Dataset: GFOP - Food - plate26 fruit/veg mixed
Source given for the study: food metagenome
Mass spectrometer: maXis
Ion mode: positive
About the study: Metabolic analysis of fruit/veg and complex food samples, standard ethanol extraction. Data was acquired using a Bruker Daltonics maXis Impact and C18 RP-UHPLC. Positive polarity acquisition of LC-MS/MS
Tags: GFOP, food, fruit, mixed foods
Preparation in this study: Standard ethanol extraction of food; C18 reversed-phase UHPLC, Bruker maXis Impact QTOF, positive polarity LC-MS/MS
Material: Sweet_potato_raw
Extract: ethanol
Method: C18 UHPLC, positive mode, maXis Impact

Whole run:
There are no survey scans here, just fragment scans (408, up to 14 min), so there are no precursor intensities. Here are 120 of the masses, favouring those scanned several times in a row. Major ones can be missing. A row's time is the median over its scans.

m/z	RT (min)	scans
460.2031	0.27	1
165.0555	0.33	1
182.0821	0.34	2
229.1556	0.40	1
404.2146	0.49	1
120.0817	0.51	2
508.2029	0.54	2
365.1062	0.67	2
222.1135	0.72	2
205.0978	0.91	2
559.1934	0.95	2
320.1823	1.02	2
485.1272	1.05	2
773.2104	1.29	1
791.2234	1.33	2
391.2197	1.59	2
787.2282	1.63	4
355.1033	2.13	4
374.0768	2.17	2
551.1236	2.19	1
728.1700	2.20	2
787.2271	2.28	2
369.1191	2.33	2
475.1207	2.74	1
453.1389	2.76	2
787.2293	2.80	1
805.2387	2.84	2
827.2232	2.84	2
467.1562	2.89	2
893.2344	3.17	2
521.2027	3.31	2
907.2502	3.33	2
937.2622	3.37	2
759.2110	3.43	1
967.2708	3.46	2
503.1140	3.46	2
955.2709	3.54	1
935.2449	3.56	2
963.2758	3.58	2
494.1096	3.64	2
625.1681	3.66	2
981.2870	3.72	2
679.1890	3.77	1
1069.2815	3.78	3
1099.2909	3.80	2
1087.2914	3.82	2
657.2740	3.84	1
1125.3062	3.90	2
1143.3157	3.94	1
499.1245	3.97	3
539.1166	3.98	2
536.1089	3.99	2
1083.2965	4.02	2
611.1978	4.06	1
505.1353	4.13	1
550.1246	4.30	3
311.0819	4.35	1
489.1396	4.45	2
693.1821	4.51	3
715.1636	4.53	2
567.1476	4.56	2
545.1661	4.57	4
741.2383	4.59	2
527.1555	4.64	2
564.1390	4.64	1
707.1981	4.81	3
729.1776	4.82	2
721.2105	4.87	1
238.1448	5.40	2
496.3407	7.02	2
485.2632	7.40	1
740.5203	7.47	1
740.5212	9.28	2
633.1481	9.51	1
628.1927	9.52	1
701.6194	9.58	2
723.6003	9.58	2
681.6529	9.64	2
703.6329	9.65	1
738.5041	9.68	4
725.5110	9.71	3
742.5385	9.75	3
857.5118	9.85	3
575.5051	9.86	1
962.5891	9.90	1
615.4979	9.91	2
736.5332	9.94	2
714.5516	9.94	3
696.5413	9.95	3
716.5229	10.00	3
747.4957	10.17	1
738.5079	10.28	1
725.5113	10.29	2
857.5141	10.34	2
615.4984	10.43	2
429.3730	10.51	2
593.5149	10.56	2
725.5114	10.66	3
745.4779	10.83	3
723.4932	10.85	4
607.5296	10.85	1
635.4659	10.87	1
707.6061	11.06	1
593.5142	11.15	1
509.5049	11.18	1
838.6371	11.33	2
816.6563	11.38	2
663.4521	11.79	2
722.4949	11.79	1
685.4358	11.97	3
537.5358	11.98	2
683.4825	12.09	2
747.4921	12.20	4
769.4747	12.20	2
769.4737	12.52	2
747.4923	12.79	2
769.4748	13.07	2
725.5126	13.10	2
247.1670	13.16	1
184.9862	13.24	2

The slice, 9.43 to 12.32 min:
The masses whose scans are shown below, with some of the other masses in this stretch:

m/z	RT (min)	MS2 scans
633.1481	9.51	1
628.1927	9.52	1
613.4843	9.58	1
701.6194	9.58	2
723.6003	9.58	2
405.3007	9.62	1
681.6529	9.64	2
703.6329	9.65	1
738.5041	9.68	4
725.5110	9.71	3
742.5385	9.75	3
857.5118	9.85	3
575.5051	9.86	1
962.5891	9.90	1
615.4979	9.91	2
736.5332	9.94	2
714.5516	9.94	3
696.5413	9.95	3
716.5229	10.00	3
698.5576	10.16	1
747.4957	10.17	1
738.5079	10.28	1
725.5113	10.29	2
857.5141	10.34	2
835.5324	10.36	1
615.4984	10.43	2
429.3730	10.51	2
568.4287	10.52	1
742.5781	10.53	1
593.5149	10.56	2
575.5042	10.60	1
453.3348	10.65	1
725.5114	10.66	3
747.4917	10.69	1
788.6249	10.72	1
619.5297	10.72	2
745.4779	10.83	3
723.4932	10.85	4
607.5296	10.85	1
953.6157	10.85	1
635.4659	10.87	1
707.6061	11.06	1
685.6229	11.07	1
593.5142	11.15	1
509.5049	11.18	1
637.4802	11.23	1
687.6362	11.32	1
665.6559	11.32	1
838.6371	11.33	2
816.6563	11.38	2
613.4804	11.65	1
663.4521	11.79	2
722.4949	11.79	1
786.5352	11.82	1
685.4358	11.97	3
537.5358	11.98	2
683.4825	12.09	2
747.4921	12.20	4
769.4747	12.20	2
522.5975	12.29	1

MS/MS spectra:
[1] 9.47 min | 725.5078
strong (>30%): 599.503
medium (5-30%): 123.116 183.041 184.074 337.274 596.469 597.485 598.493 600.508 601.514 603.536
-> C41H74O8P+; most likely C41H73O8P as [M+H]+. No structure assigned.
Fragment ions:
337.274 C21H37O3+
183.041 C5H12O5P+

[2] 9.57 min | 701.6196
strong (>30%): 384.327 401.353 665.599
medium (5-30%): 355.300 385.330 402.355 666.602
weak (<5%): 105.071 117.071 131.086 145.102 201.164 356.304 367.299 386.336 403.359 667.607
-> Tentative composition C44H81N2O4+. Likely class: Fatty Acyls.
Ranked candidates for C44H80N2O4 [M+H]+:
CCCCCCC(O)CCCCCCCCCCC(=O)NCc1cccc(CNC(=O)CCCCCCCCCCC(O)CCCCCC)c1 28%
CCCCCCC(O)CCCCCCCCCCC(=O)NCc1ccc(CNC(=O)CCCCCCCCCCC(O)CCCCCC)cc1 17%
CCCCCCCC(O)CCCCCCCCCC(=O)NCc1cccc(CNC(=O)CCCCCCCCCC(O)CCCCCCC)c1 3%
not listed 52%
Fragment ions:
665.599 C44H77N2O2+
401.353 C26H45N2O+
384.327 C26H42NO+

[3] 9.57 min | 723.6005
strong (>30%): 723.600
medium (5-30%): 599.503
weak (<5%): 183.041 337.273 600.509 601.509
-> Tentative composition C44H80N2NaO4+. Another ion of the same compound would help confirm this.

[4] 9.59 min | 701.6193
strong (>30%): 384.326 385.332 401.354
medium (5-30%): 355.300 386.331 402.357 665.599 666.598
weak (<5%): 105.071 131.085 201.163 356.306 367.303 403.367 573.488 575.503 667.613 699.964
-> Tentative composition C44H81N2O4+. Likely class: Fatty Acyls.
Ranked candidates for C44H80N2O4 [M+H]+:
CCCCCCC(O)CCCCCCCCCCC(=O)NCc1cccc(CNC(=O)CCCCCCCCCCC(O)CCCCCC)c1 28%
CCCCCCC(O)CCCCCCCCCCC(=O)NCc1ccc(CNC(=O)CCCCCCCCCCC(O)CCCCCC)cc1 17%
CCCCCCCC(O)CCCCCCCCCC(=O)NCc1cccc(CNC(=O)CCCCCCCCCC(O)CCCCCCC)c1 3%
not listed 52%
Fragment ions:
665.599 C44H77N2O2+
575.503 C37H67O4+
401.354 C26H45N2O+
384.326 C26H42NO+

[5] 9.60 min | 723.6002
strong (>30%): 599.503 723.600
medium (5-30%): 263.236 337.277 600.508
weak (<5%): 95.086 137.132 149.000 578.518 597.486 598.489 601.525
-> C44H80N2NaO4+; most likely C44H80N2O4 as [M+Na]+. No structure assigned. Another ion of the same compound would help confirm this.
Fragment ions:
723.600 C44H80N2NaO4+ precursor
95.086 C7H11+

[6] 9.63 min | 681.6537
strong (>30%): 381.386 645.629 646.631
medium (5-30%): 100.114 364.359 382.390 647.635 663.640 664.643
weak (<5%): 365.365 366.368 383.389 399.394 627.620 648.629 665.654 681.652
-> [M+H]+ of C42H84N2O4; a weak lead is CCCCCCC(O)CCCCCCCCCCC(=O)NCCCCCCNC(=O)CCCCCCCCCCC(O)CCCCCC or something close to it. Likely class: Fatty Acyls.
Fragment ions:
681.652 C42H85N2O4+ precursor
663.640 C42H83N2O3+
645.629 C42H81N2O2+
381.386 C24H49N2O+
364.359 C24H46NO+
100.114 C6H14N+

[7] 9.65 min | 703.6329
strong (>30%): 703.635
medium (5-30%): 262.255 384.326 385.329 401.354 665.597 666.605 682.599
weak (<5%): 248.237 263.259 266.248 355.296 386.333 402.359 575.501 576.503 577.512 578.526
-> Elutes with scan 6, and the two masses fit one molecule, C42H84N2O4, as [M+H]+ there and [M+Na]+ here. Without that clue: Tentative composition C44H83N2O4+. A better scan would help confirm this.
Ranked candidates for C44H82N2O4 [M+H]+:
CCCCCCCCC=CCCCCCCCC(=O)OCC(CN1CCN(C)CC1)OC(=O)CCCCCCCC=CCCCCCCCC 44%
not listed 56%
Fragment ions:
703.635 C44H83N2O4+ precursor
576.503 C36H66NO4+
575.501 C37H67O4+
401.354 C26H45N2O+
384.326 C26H42NO+
355.296 C20H39N2O3+
266.248 C17H32NO+
262.255 C18H32N+
248.237 C17H30N+

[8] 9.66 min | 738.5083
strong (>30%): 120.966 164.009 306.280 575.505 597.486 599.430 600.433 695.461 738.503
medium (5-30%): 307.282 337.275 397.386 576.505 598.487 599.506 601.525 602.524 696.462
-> The ion is C39H74NNaO8P+. Likely class: Glycerophospholipids.
Fragment ions:
738.503 C39H74NNaO8P+ precursor
695.461 C37H69NaO8P+
602.524 C38H68NO4+
601.525 C37H70NaO4+
599.506 C37H68NaO4+
597.486 C37H66NaO4+
164.009 C2H8NNaO4P+

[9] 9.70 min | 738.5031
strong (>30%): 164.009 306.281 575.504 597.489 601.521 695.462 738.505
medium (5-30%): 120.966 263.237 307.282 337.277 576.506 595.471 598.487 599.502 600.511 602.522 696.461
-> Tentative composition C39H74NNaO8P+. Likely class: Glycerophospholipids.
Fragment ions:
738.505 C39H74NNaO8P+ precursor
696.461 C36H68NNaO8P+
695.462 C37H69NaO8P+
601.521 C37H70NaO4+
597.489 C37H66NaO4+
164.009 C2H8NNaO4P+

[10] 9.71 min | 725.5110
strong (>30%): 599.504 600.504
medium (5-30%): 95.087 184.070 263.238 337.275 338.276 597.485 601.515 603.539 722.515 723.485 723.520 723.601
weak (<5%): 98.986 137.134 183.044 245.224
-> C41H74O8P+; most likely C41H73O8P as [M+H]+. No structure assigned.
Fragment ions:
603.539 C39H71O4+
337.275 C21H37O3+
263.238 C18H31O+
137.134 C10H17+
98.986 H4O4P+
95.087 C7H11+

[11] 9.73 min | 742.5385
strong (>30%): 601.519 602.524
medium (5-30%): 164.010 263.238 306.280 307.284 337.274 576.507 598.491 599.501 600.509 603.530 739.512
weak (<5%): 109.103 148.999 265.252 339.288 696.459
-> Fragments are those of a phosphatidylethanolamine. Mass fits PE 36:3, C41H76NO8P, as [M+H]+. Only the total of carbons and double bonds is known.
Fragment ions:
601.519 C39H69O4+
337.274 C21H37O3+
306.280 C20H36NO+
265.252 C18H33O+
263.238 C18H31O+
164.010 C4H7NO4P+

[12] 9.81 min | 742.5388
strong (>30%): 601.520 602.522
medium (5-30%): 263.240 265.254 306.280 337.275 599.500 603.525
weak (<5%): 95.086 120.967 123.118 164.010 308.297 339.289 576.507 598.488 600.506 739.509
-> [M+H]+ of PE 36:3, C41H76NO8P (rule-based lipid annotation). Sum composition; the individual chains are not resolved.
Fragment ions:
601.520 C39H69O4+
337.275 C21H37O3+
308.297 C20H38NO+
306.280 C20H36NO+
265.254 C18H33O+
263.240 C18H31O+
123.118 C9H15+

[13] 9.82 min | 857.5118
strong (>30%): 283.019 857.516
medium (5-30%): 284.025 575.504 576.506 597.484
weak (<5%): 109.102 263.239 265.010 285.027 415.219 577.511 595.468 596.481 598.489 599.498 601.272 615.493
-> C43H79NaO13P+; most likely C43H79O13P as [M+Na]+. No structure assigned. Likely class: Glycerophospholipids.

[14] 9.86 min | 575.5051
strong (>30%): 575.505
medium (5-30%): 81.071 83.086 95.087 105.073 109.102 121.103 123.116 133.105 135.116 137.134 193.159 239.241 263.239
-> Tentative composition C37H67O4+.
Fragment ions:
575.505 C37H67O4+ precursor
263.239 C18H31O+
239.241 C16H31O+
193.159 C13H21O+
137.134 C10H17+
135.116 C10H15+
123.116 C9H15+
121.103 C9H13+
109.102 C8H13+
95.087 C7H11+
83.086 C6H11+
81.071 C6H9+

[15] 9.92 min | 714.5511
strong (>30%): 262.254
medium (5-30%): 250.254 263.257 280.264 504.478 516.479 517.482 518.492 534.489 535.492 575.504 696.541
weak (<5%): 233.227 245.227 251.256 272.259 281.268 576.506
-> A weak lead: HexCer 34:2;O3, C40H75NO9, [M+H]+.
Fragment ions:
696.541 C40H74NO8+
575.504 C37H67O4+
534.489 C34H64NO3+
518.492 C34H64NO2+
516.479 C34H62NO2+
504.478 C33H62NO2+
280.264 C18H34NO+
272.259 C16H34NO2+
262.254 C18H32N+
250.254 C17H32N+
233.227 C17H29+

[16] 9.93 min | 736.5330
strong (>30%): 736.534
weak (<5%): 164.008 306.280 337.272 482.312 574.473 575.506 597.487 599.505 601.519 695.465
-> Comes out with scan 15, and together they fit one molecule, C40H75NO9, as [M+H]+ there and [M+Na]+ here. A weak lead: HexCer 34:2;O3, C40H75NO9, [M+Na]+. Another ion of the same compound would help confirm this.
Fragment ions:
736.534 C40H75NNaO9+ precursor
574.473 C32H64NO7+

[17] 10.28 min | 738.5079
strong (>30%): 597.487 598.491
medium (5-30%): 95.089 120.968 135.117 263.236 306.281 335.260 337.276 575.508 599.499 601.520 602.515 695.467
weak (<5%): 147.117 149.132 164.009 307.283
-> The ion is C41H73NO8P+. Likely class: Glycerophospholipids.
Fragment ions:
695.467 C39H68O8P+
575.508 C37H67O4+
337.276 C21H37O3+
335.260 C21H35O3+
306.281 C20H36NO+
263.236 C18H31O+
149.132 C11H17+
147.117 C11H15+
135.117 C10H15+
120.968 C2H2O4P+

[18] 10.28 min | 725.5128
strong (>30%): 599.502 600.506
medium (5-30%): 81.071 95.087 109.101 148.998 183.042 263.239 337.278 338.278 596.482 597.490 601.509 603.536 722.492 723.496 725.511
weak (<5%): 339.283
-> C41H74O8P+; most likely C41H73O8P as [M+H]+. No structure assigned.
Fragment ions:
725.511 C41H74O8P+ precursor
337.278 C21H37O3+
263.239 C18H31O+
183.042 C5H12O5P+
109.101 C8H13+
95.087 C7H11+
81.071 C6H9+

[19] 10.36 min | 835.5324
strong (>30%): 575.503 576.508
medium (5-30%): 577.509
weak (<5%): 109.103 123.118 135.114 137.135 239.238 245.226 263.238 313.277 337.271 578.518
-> A weak lead: PI 34:2, C43H79O13P, [M+H]+.
Fragment ions:
263.238 C18H31O+
239.238 C16H31O+

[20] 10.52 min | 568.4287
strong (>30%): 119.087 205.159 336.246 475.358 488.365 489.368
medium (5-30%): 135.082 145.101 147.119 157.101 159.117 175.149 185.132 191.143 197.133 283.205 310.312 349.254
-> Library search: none. No formula scored well.

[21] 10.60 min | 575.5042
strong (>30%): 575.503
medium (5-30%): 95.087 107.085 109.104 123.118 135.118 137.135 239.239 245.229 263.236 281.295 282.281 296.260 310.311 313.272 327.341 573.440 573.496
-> Tentative composition C37H67O4+.
Fragment ions:
263.236 C18H31O+
245.229 C18H29+
239.239 C16H31O+
137.135 C10H17+
135.118 C10H15+
123.118 C9H15+
107.085 C8H11+
95.087 C7H11+

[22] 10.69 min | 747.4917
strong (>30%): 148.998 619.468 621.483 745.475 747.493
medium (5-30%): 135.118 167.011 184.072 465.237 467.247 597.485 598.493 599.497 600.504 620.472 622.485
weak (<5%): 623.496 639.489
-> CCCCCC=CCC=CCCCCCCCC(=O)OCC(COP(=O)(O)OCC)OC(=O)CCCCCCCC=CCC=CCCCCC or a close isomer (C41H73O8P, [M+Na]+). Likely class: Glycerophospholipids.
Ranked candidates for C41H73O8P [M+Na]+:
CCCCCC=CCC=CCCCCCCCC(=O)OCC(COP(=O)(O)OCC)OC(=O)CCCCCCCC=CCC=CCCCCC 21%
CCCCCC=CCC=CCC=CCC=CCCCC(=O)OC(COC(=O)CCCCCCCCCCCCCCC)COP(=O)(O)OCC 9%
CCCCC=CCC=CCCCCCCCC(=O)OCC(COP(=O)(O)OCC)OC(=O)CCCCCCCC=CCC=CCCCCCC 3%
not listed 67%
Fragment ions:
747.493 C41H73NaO8P+ precursor
465.237 C23H39NaO6P+
148.998 C2H7NaO4P+
135.118 C10H15+

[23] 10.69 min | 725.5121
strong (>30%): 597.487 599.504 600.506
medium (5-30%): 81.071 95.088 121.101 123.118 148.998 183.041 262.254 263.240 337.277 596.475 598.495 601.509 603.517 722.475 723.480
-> Elutes with scan 22, and the two masses fit one molecule, C41H73O8P, as [M+Na]+ there and [M+H]+ here. That would make the ion C41H74O8P+.
Fragment ions:
337.277 C21H37O3+
263.240 C18H31O+
123.118 C9H15+
121.101 C9H13+
95.088 C7H11+
81.071 C6H9+

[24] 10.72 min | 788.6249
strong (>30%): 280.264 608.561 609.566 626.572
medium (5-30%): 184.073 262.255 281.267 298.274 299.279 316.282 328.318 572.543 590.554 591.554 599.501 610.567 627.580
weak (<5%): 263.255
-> A weak lead: HexCer 38:1;O4, C44H85NO10, [M+H]+.
Fragment ions:
627.580 C42H75O3+
626.572 C38H76NO5+
608.561 C38H74NO4+
591.554 C42H71O+
590.554 C38H72NO3+
298.274 C18H36NO2+
280.264 C18H34NO+
262.255 C18H32N+

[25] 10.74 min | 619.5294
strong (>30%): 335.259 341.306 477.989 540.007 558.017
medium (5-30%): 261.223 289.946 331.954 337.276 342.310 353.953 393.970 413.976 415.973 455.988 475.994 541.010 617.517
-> The ion is C39H71O5+. Much of the strong signal is not assigned to this ion.

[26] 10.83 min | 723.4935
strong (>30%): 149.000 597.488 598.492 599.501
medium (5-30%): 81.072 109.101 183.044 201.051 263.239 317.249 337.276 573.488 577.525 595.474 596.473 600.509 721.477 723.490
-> C41H72O8P+; most likely C41H71O8P as [M+H]+. No structure assigned. A better scan would help confirm this.
Ranked candidates for C41H71O8P [M+H]+:
CCC=CCC=CCC=CCCCCCCCC(=O)OC(COC(=O)CCCCCCCC=CCC=CCCCCC)COP(=O)(O)OCC 26%
not listed 74%
Fragment ions:
577.525 C37H69O4+
337.276 C21H37O3+
317.249 C21H33O2+
263.239 C18H31O+
201.051 C5H14O6P+
149.000 C4H6O4P+
109.101 C8H13+

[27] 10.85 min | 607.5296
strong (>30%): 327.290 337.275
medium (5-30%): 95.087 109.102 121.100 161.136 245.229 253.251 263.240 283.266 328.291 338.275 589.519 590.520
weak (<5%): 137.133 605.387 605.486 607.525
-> Tentative composition C38H71O5+.
Fragment ions:
589.519 C38H69O4+
337.275 C21H37O3+
327.290 C20H39O3+
283.266 C18H35O2+
263.240 C18H31O+
253.251 C17H33O+
245.229 C18H29+
109.102 C8H13+
95.087 C7H11+

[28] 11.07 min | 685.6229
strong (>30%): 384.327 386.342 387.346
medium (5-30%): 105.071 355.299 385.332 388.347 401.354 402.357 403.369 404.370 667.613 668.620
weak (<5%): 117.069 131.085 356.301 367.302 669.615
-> Tentative composition C44H81N2O3+.
Ranked candidates for C44H80N2O3 [M+H]+:
CCCCCCCCCCCCCCCCCC(=O)NCc1cccc(CNC(=O)CCCCCCCCCCC(O)CCCCCC)c1 26%
not listed 74%
Fragment ions:
667.613 C44H79N2O2+
403.369 C26H47N2O+
401.354 C26H45N2O+
386.342 C26H44NO+
384.327 C26H42NO+
105.071 C8H9+

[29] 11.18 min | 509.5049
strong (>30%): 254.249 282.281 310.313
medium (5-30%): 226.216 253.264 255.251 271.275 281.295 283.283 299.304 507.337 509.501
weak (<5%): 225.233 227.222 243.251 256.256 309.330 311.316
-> [M+H]+ of C32H64N2O2; a weak lead is N-[2-(tetradecanoylamino)ethyl]hexadecanamide, CCCCCCCCCCCCCCCC(=O)NCCNC(=O)CCCCCCCCCCCCC or something close to it. Likely class: Fatty Acyls.
Fragment ions:
310.313 C20H40NO+
309.330 C20H41N2+
299.304 C18H39N2O+
282.281 C18H36NO+
281.295 C18H37N2+
271.275 C16H35N2O+
254.249 C16H32NO+
253.264 C16H33N2+
226.216 C14H28NO+
225.233 C14H29N2+

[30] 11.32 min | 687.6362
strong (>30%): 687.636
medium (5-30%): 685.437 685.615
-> The ion is C42H84N2NaO3+. Another ion of the same compound would help confirm this.

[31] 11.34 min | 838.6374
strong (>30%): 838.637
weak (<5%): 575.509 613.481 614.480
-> The ion is C46H89NNaO10+. Another ion of the same compound would help confirm this.

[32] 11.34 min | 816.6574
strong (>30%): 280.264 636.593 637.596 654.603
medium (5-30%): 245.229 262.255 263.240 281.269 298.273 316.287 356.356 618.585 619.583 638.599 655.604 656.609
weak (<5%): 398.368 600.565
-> A weak lead: HexCer 40:1;O4, C46H89NO10, [M+H]+.
Fragment ions:
654.603 C40H80NO5+
636.593 C40H78NO4+
619.583 C44H75O+
618.585 C40H76NO3+
398.368 C24H48NO3+
356.356 C22H46NO2+
316.287 C18H38NO3+
298.273 C18H36NO2+
280.264 C18H34NO+
263.240 C18H31O+
262.255 C18H32N+
245.229 C18H29+

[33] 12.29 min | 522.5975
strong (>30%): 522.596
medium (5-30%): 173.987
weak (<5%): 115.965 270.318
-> Tentative composition C36H76N+.

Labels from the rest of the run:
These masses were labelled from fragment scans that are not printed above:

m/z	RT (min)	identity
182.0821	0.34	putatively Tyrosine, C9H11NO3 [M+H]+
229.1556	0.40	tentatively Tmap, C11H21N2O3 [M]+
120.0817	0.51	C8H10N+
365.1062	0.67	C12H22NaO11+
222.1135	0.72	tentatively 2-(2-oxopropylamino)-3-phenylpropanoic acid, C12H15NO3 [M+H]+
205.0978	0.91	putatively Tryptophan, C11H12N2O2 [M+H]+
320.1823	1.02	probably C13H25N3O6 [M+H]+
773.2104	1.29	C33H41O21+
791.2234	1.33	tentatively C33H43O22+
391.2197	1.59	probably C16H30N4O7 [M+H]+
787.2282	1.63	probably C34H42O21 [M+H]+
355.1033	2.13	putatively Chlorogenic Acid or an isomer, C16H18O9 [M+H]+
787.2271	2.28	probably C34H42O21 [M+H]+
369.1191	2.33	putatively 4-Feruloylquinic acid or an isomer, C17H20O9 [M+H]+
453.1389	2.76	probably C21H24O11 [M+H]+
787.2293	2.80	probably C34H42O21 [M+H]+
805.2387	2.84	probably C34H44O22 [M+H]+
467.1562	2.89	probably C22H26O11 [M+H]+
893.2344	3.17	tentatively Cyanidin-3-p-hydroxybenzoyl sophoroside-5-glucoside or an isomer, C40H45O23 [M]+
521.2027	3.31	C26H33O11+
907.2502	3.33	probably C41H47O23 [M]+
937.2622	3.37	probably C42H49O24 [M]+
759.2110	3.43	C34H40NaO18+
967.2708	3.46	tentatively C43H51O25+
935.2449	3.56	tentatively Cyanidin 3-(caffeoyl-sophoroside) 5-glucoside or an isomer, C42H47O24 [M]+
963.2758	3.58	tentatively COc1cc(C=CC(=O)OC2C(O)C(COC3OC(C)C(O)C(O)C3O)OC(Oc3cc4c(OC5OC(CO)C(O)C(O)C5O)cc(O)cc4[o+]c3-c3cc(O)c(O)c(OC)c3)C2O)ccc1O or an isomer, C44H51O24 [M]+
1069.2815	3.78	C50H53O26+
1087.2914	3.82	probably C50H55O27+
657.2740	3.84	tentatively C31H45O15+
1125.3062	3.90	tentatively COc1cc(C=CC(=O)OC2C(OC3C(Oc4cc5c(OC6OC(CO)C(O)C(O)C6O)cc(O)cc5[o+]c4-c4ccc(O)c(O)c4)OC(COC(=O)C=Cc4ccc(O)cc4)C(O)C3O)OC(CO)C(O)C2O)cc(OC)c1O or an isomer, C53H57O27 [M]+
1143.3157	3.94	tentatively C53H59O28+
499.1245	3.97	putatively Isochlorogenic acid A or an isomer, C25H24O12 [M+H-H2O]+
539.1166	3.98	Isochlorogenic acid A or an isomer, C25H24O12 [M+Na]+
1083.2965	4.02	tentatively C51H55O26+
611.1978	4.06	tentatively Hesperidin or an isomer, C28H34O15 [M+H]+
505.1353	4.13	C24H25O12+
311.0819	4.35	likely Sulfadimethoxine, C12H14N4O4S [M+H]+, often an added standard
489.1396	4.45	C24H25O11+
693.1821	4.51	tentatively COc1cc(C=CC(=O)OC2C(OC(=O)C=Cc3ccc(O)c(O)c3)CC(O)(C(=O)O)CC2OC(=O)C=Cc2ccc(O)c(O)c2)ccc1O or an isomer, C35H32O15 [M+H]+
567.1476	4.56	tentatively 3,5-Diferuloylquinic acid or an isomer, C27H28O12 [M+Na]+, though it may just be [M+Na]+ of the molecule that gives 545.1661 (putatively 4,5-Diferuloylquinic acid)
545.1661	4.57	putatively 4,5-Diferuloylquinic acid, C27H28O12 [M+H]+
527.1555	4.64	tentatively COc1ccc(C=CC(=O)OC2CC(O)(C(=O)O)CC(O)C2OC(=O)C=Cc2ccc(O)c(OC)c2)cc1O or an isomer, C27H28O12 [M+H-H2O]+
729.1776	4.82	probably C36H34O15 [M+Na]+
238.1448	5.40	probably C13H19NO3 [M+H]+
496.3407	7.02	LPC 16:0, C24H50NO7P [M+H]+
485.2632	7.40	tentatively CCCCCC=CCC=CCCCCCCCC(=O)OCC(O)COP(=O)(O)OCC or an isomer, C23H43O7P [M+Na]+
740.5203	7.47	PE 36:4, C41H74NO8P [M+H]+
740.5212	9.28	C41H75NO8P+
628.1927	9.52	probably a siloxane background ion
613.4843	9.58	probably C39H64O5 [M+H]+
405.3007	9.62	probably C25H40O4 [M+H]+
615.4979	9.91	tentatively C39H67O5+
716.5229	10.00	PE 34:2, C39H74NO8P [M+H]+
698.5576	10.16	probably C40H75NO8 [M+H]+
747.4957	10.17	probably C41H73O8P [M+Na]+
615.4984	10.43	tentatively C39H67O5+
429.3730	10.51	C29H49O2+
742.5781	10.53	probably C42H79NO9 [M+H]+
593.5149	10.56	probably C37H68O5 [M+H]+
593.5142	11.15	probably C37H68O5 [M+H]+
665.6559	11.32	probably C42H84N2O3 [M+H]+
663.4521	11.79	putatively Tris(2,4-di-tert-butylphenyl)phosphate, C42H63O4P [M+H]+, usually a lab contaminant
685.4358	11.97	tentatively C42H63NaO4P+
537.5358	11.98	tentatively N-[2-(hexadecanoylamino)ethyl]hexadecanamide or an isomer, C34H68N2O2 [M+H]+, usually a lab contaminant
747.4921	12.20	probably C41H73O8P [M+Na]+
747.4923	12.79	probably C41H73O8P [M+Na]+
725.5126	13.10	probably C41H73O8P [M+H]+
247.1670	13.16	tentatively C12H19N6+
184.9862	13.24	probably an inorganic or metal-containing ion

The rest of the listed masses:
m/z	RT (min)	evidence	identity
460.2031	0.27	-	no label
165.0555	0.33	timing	probably [M+H-NH3]+ of the molecule that gives 182.0821 (putatively Tyrosine)
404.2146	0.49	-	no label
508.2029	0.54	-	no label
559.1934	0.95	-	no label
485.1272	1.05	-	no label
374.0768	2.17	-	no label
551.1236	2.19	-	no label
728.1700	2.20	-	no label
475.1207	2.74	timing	probably [M+Na]+ of the molecule that gives 453.1389 (C21H24O11)
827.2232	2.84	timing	probably [M+Na]+ of the molecule that gives 805.2387 (C34H44O22)
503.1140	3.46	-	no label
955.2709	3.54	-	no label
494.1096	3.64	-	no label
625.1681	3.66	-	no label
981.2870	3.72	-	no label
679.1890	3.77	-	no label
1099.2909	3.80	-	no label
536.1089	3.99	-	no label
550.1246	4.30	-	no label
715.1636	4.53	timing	probably [M+Na]+ of the molecule that gives 693.1821 (C35H32O15)
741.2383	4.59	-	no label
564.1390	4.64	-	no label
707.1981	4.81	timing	probably [M+H]+ of the molecule that gives 729.1776 (C36H34O15)
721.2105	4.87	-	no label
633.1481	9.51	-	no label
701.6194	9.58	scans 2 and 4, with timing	probably [M+H]+ of the molecule that gives 723.6003 (C44H80N2O4)
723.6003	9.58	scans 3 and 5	probably C44H80N2O4 [M+Na]+
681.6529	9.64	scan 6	tentatively CCCCCCC(O)CCCCCCCCCCC(=O)NCCCCCCNC(=O)CCCCCCCCCCC(O)CCCCCC or an isomer, C42H84N2O4 [M+H]+, usually a lab contaminant
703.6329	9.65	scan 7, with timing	tentatively C44H83N2O4+, though it may just be [M+Na]+ of the molecule that gives 681.6529 (C42H84N2O4), usually a lab contaminant
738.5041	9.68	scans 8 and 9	C39H74NNaO8P+
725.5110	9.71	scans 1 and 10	probably C41H73O8P [M+H]+
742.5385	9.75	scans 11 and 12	PE 36:3, C41H76NO8P [M+H]+
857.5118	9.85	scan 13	probably C43H79O13P [M+Na]+
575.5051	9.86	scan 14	tentatively C37H67O4+
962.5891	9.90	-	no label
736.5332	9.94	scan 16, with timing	probably [M+Na]+ of the molecule that gives 714.5516 (tentatively HexCer 34:2;O3)
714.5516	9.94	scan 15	tentatively HexCer 34:2;O3, C40H75NO9 [M+H]+
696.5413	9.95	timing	probably [M+H-H2O]+ of the molecule that gives 714.5516 (tentatively HexCer 34:2;O3)
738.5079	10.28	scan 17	C41H73NO8P+
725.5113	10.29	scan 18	probably C41H73O8P [M+H]+
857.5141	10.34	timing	probably [M+Na]+ of the molecule that gives 835.5324 (tentatively PI 34:2)
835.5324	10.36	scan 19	tentatively PI 34:2, C43H79O13P [M+H]+
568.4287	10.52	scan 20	no label
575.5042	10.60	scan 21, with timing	probably [M+H-H2O]+ of the molecule that gives 593.5149 (C37H68O5)
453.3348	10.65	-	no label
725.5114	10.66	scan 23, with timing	probably [M+H]+ of the molecule that gives 747.4917 (C41H73O8P)
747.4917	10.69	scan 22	CCCCCC=CCC=CCCCCCCCC(=O)OCC(COP(=O)(O)OCC)OC(=O)CCCCCCCC=CCC=CCCCCC or an isomer, C41H73O8P [M+Na]+
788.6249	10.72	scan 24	tentatively HexCer 38:1;O4, C44H85NO10 [M+H]+
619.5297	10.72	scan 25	probably C39H71O5+ (the spectrum may be mixed)
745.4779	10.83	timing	probably [M+Na]+ of the molecule that gives 723.4932 (C41H71O8P)
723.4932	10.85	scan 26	probably C41H71O8P [M+H]+
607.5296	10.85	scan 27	tentatively C38H71O5+
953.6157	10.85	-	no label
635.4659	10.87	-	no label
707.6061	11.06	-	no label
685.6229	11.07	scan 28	tentatively C44H81N2O3+
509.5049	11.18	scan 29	tentatively N-[2-(tetradecanoylamino)ethyl]hexadecanamide or an isomer, C32H64N2O2 [M+H]+, usually a lab contaminant
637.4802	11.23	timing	probably [M+2Na-H]+ of the molecule that gives 593.5142 (C37H68O5)
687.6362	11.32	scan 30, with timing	probably [M+Na]+ of the molecule that gives 665.6559 (C42H84N2O3)
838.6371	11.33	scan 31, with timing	probably [M+Na]+ of the molecule that gives 816.6563 (tentatively HexCer 40:1;O4)
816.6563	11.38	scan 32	tentatively HexCer 40:1;O4, C46H89NO10 [M+H]+
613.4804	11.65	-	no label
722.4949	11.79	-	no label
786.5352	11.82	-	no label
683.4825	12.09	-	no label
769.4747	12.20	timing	probably [M+2Na-H]+ of the molecule that gives 747.4921 (C41H73O8P)
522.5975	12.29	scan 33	tentatively C36H76N+
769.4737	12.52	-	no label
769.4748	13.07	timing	probably [M+2Na-H]+ of the molecule that gives 725.5126 (C41H73O8P)

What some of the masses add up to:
- At 0.34 min, 2 masses probably come from one molecule, putatively Tyrosine (C9H11NO3): 182.0821 [M+H]+ and 165.0555 [M+H-NH3]+.
- At 2.76 min, 2 masses probably come from one molecule, C21H24O11: 453.1389 [M+H]+ and 475.1207 [M+Na]+.
- At 2.84 min, 2 masses probably come from one molecule, C34H44O22: 805.2387 [M+H]+ and 827.2232 [M+Na]+.
- At 4.51 min, 2 masses probably come from one molecule, tentatively COc1cc(C=CC(=O)OC2C(OC(=O)C=Cc3ccc(O)c(O)c3)CC(O)(C(=O)O)CC2OC(=O)C=Cc2ccc(O)c(O)c2)ccc1O or an isomer (C35H32O15): 693.1821 [M+H]+ and 715.1636 [M+Na]+.
- At 4.82 min, 2 masses probably come from one molecule, C36H34O15: 729.1776 [M+Na]+ and 707.1981 [M+H]+.
- At 9.58 min, 2 masses probably come from one molecule, C44H80N2O4: 723.6003 [M+Na]+ and 701.6194 [M+H]+.
- At 9.94 min, 3 masses probably come from one molecule, tentatively HexCer 34:2;O3 (C40H75NO9): 714.5516 [M+H]+, 736.5332 [M+Na]+ and 696.5413 [M+H-H2O]+.
- At 10.36 min, 2 masses probably come from one molecule, tentatively PI 34:2 (C43H79O13P): 835.5324 [M+H]+ and 857.5141 [M+Na]+.
- At 10.56 min, 2 masses probably come from one molecule, C37H68O5: 593.5149 [M+H]+ and 575.5042 [M+H-H2O]+.
- At 10.69 min, 2 masses probably come from one molecule, CCCCCC=CCC=CCCCCCCCC(=O)OCC(COP(=O)(O)OCC)OC(=O)CCCCCCCC=CCC=CCCCCC or an isomer (C41H73O8P): 747.4917 [M+Na]+ and 725.5114 [M+H]+.
- At 10.85 min, 2 masses probably come from one molecule, C41H71O8P: 723.4932 [M+H]+ and 745.4779 [M+Na]+.
- At 11.15 min, 2 masses probably come from one molecule, C37H68O5: 593.5142 [M+H]+ and 637.4802 [M+2Na-H]+.
- At 11.32 min, 2 masses probably come from one molecule, C42H84N2O3: 665.6559 [M+H]+ and 687.6362 [M+Na]+.
- At 11.38 min, 2 masses probably come from one molecule, tentatively HexCer 40:1;O4 (C46H89NO10): 816.6563 [M+H]+ and 838.6371 [M+Na]+.
- At 12.20 min, 2 masses probably come from one molecule, C41H73O8P: 747.4921 [M+Na]+ and 769.4747 [M+2Na-H]+.
- At 13.10 min, 2 masses probably come from one molecule, C41H73O8P: 725.5126 [M+H]+ and 769.4748 [M+2Na-H]+.